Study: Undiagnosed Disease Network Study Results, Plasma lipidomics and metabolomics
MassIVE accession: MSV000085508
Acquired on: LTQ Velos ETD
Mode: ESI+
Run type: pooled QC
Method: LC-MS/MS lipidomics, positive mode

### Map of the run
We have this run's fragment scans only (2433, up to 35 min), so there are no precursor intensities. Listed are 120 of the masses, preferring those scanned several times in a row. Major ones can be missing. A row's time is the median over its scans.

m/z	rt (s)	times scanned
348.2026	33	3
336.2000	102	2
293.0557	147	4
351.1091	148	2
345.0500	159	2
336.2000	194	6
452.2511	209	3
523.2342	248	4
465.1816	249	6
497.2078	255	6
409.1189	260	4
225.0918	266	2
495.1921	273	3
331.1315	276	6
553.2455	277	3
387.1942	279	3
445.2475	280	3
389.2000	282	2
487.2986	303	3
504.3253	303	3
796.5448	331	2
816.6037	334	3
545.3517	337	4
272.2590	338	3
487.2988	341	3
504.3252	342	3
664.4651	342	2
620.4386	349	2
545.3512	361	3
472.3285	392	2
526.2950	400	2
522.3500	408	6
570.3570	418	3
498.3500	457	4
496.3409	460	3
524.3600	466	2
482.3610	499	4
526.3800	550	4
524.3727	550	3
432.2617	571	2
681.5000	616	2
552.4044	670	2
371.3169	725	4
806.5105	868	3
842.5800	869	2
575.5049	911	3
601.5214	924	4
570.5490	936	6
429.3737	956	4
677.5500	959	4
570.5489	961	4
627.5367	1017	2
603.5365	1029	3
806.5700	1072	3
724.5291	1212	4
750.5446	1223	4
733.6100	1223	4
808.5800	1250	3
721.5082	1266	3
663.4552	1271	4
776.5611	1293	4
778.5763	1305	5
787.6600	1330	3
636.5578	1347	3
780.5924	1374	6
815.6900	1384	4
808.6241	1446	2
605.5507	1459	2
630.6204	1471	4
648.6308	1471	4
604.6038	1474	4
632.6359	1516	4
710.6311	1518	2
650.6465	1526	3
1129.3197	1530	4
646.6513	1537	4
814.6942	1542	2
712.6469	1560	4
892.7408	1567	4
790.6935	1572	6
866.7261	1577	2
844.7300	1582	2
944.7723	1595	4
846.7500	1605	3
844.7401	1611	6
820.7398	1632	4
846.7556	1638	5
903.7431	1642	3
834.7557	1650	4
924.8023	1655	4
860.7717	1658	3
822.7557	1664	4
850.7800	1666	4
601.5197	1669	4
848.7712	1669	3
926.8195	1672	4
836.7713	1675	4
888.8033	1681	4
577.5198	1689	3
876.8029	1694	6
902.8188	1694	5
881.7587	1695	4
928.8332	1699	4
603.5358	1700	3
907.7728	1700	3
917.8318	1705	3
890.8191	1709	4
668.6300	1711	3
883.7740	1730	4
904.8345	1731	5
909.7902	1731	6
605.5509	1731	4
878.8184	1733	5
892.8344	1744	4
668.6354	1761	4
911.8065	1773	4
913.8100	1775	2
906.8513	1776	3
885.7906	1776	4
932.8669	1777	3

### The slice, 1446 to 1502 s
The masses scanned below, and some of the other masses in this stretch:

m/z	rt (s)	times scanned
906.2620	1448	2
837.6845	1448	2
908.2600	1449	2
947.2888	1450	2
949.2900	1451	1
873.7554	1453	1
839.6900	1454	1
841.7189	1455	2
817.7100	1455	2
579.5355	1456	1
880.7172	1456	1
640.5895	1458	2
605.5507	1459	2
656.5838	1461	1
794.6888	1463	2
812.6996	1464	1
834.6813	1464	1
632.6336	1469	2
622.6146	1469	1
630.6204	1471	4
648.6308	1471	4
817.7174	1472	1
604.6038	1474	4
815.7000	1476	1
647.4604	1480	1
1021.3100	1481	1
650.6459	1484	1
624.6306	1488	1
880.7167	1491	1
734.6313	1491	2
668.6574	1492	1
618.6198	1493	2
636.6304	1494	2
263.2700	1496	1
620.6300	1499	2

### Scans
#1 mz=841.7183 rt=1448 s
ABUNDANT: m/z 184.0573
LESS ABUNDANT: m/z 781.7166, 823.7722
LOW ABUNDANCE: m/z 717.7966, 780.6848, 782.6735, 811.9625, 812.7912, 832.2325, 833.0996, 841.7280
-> Tentative composition C49H98N2O6P+. This scan alone may not settle the call. Much of the strong signal is not assigned to this ion.

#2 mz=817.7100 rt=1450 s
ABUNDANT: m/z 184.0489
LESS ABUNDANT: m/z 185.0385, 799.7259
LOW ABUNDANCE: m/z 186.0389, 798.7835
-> Tentative composition C47H96N2O6P+. The selected precursor is its M+2 isotope peak.

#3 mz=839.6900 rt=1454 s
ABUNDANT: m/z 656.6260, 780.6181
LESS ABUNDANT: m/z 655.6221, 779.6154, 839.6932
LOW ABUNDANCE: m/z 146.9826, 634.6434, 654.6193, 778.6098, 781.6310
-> Tentatively the lipid SM 42:1;O2 (C47H95N2O6P, [M+Na]+). The selected precursor is its M+2 isotope peak. (p = 0.67)

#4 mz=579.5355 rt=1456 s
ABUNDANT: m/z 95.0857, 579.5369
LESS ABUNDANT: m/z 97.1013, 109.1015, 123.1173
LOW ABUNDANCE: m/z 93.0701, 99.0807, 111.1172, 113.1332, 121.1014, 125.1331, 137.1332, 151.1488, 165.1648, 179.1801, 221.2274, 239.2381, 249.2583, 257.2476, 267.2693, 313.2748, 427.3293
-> Tentative composition C37H71O4+.
Peaks: 95.0857 = C7H11+; 97.1013 = C7H13+; 109.1015 = C8H13+; 111.1172 = C8H15+; 123.1173 = C9H15+; 125.1331 = C9H17+; 137.1332 = C10H17+; 151.1488 = C11H19+; 165.1648 = C12H21+; 221.2274 = C16H29+; 239.2381 = C16H31O+; 249.2583 = C18H33+; 267.2693 = C18H35O+; 579.5369 = C37H71O4+ (precursor)

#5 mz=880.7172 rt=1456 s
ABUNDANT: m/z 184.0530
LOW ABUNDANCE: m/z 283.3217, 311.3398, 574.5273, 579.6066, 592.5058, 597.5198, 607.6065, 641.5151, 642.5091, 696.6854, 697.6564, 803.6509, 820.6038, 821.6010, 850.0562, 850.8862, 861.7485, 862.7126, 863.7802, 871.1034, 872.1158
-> Probably PC O-44:4, C52H98NO7P, as [M+H]+. This scan alone may not settle the call. (p = 0.71).
Peaks: 592.5058 = C33H71NO5P+

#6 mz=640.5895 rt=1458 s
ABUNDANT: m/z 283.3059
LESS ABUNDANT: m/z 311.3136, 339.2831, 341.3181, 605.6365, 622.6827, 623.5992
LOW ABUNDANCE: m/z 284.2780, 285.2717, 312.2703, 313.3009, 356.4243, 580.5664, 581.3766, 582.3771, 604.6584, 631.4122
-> Tentative composition C39H78NO5+. Much of the strong signal is not assigned to this ion.

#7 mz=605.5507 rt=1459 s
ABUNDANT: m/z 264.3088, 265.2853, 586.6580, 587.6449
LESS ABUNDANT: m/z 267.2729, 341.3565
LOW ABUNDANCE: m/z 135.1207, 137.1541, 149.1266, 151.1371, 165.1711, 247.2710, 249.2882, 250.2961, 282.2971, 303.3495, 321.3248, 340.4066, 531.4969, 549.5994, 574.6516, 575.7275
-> Tentative composition C39H73O4+. This scan alone may not settle the call.

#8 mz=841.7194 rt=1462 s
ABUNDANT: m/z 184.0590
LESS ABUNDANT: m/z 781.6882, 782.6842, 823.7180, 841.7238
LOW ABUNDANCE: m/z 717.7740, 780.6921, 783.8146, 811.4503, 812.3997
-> Tentative composition C49H98N2O6P+. This scan alone may not settle the call.

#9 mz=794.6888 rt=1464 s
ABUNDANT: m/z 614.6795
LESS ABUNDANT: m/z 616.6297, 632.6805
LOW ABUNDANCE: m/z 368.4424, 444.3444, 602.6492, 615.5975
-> Composition C48H92NO7+; not identified further. This scan alone may not settle the call.

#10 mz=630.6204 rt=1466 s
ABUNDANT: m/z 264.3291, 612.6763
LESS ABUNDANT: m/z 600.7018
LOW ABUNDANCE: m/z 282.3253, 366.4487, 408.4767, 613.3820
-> Tentative composition C42H80NO2+. This scan alone may not settle the call. Much of the strong signal is not assigned to this ion.

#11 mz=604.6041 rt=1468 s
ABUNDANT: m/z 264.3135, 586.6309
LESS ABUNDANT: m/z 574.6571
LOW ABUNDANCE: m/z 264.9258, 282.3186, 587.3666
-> Tentative composition C40H78NO2+. This scan alone may not settle the call. Much of the strong signal is not assigned to this ion.

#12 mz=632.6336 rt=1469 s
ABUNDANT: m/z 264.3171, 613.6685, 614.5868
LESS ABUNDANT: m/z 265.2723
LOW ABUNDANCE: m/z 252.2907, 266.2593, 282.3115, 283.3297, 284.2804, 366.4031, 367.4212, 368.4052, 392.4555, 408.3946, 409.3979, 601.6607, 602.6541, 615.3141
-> Composition C42H82NO2+; not identified further. This scan alone may not settle the call. Much of the strong signal is not assigned to this ion.

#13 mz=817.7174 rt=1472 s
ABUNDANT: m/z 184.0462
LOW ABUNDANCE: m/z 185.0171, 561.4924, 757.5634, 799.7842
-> Tentative composition C47H98N2O6P+. This scan alone may not settle the call.

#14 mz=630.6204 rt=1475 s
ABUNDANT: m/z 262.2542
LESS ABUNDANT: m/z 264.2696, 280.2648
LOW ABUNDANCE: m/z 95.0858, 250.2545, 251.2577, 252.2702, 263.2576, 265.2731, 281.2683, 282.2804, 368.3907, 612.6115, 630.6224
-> Tentatively the lipid Cer 42:2;O2 (C42H81NO3, [M+H-H2O]+). (p = 0.65).
Peaks: 250.2545 = C17H32N+; 262.2542 = C18H32N+; 264.2696 = C18H34N+; 280.2648 = C18H34NO+; 282.2804 = C18H36NO+; 630.6224 = C42H80NO2+ (precursor)

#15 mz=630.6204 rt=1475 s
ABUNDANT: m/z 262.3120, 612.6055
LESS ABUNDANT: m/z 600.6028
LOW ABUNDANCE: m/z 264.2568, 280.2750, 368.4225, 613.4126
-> Tentative composition C42H80NO2+. This scan alone may not settle the call.

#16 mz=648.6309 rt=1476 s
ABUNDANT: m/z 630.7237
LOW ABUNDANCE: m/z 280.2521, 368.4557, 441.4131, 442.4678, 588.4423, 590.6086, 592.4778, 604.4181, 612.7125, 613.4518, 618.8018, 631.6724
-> Elutes with scan 14, and the two masses fit one molecule, C42H81NO3, as [M+H-H2O]+ there and [M+H]+ here. That would make the ion C42H82NO3+.

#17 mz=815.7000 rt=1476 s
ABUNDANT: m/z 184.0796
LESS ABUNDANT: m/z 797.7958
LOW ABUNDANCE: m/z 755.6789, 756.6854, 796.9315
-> Tentative composition C47H96N2O6P+. This scan alone may not settle the call. Much of the strong signal is not assigned to this ion.

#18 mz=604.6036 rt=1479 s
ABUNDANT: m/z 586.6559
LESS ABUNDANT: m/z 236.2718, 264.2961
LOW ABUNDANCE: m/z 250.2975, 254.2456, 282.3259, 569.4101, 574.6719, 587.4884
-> Tentative composition C40H78NO2+. This scan alone may not settle the call. Much of the strong signal is not assigned to this ion.

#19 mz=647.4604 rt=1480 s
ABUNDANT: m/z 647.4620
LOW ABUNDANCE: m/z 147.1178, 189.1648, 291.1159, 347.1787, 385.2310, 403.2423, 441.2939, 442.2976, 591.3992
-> Tentatively Irgafos 168, CC(C)(C)c1ccc(OP(Oc2ccc(C(C)(C)C)cc2C(C)(C)C)Oc2ccc(C(C)(C)C)cc2C(C)(C)C)c(C(C)(C)C)c1 (C42H63O3P, [M+H]+). (p = 0.61). Class: Benzene and substituted derivatives.
Structure candidates for C42H63O3P [M+H]+, most likely first: Irgafos 168, CC(C)(C)c1ccc(OP(Oc2ccc(C(C)(C)C)cc2C(C)(C)C)Oc2ccc(C(C)(C)C)cc2C(C)(C)C)c(C(C)(C)C)c1: 0.61; tris(3,5-ditert-butylphenyl) phosphite, CC(C)(C)c1cc(OP(Oc2cc(C(C)(C)C)cc(C(C)(C)C)c2)Oc2cc(C(C)(C)C)cc(C(C)(C)C)c2)cc(C(C)(C)C)c1: 0.07; not listed: 0.32
Peaks: 147.1178 = C11H15+; 189.1648 = C14H21+; 291.1159 = C16H20O3P+; 403.2423 = C24H36O3P+; 591.3992 = C38H56O3P+ (C4H8 lost); 647.4620 = C42H64O3P+ (precursor)

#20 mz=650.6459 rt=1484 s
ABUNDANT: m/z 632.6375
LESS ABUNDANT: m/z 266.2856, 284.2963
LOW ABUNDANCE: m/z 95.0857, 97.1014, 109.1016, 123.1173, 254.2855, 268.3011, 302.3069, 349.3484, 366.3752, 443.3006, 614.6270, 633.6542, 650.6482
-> Tentatively the lipid Cer 42:1;O2 (C42H83NO3, [M+H]+). (p = 0.67).
Peaks: 266.2856 = C18H36N+; 284.2963 = C18H38NO+; 302.3069 = C18H40NO2+; 614.6270 = C42H80NO+ (2 H2O lost); 632.6375 = C42H82NO2+ (H2O lost); 650.6482 = C42H84NO3+ (precursor)

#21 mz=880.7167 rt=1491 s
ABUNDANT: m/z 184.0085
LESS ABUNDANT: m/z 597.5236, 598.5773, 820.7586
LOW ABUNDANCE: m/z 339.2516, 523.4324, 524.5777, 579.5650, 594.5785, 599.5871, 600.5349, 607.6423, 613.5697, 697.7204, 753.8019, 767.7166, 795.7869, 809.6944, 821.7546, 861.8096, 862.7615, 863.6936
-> Probably PC O-44:4, C52H98NO7P, as [M+H]+. This scan alone may not settle the call. (p = 0.71).
Peaks: 597.5236 = C40H69O3+; 598.5773 = C37H76NO4+; 600.5349 = C39H70NO3+; 607.6423 = C41H83O2+

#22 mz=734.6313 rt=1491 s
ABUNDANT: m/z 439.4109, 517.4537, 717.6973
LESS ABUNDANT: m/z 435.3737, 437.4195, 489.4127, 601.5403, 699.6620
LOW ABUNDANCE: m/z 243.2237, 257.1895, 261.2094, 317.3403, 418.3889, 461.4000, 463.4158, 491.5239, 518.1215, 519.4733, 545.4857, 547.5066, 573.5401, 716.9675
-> Tentative composition C45H84NO6+. This scan alone may not settle the call.

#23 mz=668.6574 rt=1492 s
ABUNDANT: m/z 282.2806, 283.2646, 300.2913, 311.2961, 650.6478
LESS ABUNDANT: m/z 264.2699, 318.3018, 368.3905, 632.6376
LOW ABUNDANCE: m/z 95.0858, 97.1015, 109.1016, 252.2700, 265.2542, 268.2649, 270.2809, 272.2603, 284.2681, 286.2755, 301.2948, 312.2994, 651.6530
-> Probably Cer 42:0;O3, C42H85NO4, as [M+H]+. (p = 0.75).
Peaks: 252.2700 = C17H34N+; 264.2699 = C18H34N+; 265.2542 = C18H33O+; 282.2806 = C18H36NO+; 283.2646 = C18H35O2+; 300.2913 = C18H38NO2+; 311.2961 = C20H39O2+; 318.3018 = C18H40NO3+; 368.3905 = C24H50NO+; 632.6376 = C42H82NO2+ (2 H2O lost); 650.6478 = C42H84NO3+ (H2O lost)

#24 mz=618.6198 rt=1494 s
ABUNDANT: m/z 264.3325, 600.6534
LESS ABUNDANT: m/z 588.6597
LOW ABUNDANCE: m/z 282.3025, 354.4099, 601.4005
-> Tentative composition C41H80NO2+. This scan alone may not settle the call. Much of the strong signal is not assigned to this ion.

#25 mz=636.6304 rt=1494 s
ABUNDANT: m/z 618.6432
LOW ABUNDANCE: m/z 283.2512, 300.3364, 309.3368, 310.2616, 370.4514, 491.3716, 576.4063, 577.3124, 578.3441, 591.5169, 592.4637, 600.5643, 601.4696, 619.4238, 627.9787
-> Composition C41H82NO3+; not identified further. This scan alone may not settle the call. Much of the strong signal is not assigned to this ion.

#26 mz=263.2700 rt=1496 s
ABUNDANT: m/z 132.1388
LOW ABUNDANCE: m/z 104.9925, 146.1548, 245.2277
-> Tentative composition C14H35N2O2+. (p = 0.74).
Peaks: 132.1388 = C7H18NO+

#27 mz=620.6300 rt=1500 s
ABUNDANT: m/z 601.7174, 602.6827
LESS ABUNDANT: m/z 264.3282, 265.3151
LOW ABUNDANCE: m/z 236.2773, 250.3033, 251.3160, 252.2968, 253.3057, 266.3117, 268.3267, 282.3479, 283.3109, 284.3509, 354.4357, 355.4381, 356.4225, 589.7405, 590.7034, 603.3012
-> Reads as inorganic or metal-containing ion. This scan alone may not settle the call. (p = 0.78)

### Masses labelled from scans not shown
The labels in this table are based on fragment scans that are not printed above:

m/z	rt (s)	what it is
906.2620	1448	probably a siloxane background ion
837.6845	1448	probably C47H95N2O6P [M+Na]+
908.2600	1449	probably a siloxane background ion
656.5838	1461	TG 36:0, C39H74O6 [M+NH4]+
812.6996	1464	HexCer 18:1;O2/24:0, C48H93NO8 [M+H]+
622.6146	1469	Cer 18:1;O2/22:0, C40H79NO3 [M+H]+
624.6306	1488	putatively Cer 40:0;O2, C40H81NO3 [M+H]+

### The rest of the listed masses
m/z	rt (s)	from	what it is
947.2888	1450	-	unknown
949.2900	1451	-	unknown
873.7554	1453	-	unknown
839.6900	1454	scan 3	perhaps an isotope peak of C47H95N2NaO6P+
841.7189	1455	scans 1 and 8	tentatively C49H98N2O6P+ (the spectrum may be mixed)
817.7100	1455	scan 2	perhaps an isotope peak of C47H96N2O6P+
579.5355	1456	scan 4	tentatively C37H71O4+
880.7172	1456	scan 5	likely PC O-44:4, C52H98NO7P [M+H]+
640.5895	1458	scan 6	tentatively C39H78NO5+ (the spectrum may be mixed)
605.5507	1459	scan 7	tentatively C39H73O4+
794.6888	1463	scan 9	probably C48H92NO7+
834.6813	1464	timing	probably [M+Na]+ of the molecule that gives 812.6996 (HexCer 18:1;O2/24:0)
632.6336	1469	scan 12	probably C42H82NO2+ (the spectrum may be mixed)
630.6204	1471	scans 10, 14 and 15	tentatively Cer 42:2;O2, C42H81NO3 [M+H-H2O]+
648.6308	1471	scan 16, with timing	probably [M+H]+ of the molecule that gives 630.6204 (tentatively Cer 42:2;O2)
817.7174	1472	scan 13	tentatively C47H98N2O6P+
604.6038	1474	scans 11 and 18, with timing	probably [M+H-H2O]+ of the molecule that gives 622.6146 (Cer 18:1;O2/22:0)
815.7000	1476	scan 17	tentatively C47H96N2O6P+ (the spectrum may be mixed)
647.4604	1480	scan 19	tentatively Irgafos 168, C42H63O3P [M+H]+, usually a lab contaminant
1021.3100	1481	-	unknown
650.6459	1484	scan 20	tentatively Cer 42:1;O2, C42H83NO3 [M+H]+
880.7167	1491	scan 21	likely PC O-44:4, C52H98NO7P [M+H]+
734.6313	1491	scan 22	tentatively C45H84NO6+
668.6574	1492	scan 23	likely Cer 42:0;O3, C42H85NO4 [M+H]+
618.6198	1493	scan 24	tentatively C41H80NO2+ (the spectrum may be mixed)
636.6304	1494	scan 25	probably C41H82NO3+ (the spectrum may be mixed)
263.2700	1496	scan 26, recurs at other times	tentatively C14H35N2O2+ (perhaps background, or a peak's tail)
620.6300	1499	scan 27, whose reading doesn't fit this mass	unknown

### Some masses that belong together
- At 1464 s, 2 masses probably come from one molecule, HexCer 18:1;O2/24:0 (C48H93NO8): 812.6996 [M+H]+ and 834.6813 [M+Na]+.
- At 1469 s, 2 masses probably come from one molecule, Cer 18:1;O2/22:0 (C40H79NO3): 622.6146 [M+H]+ and 604.6038 [M+H-H2O]+.
- At 1471 s, 2 masses probably come from one molecule, tentatively Cer 42:2;O2 (C42H81NO3): 630.6204 [M+H-H2O]+ and 648.6308 [M+H]+.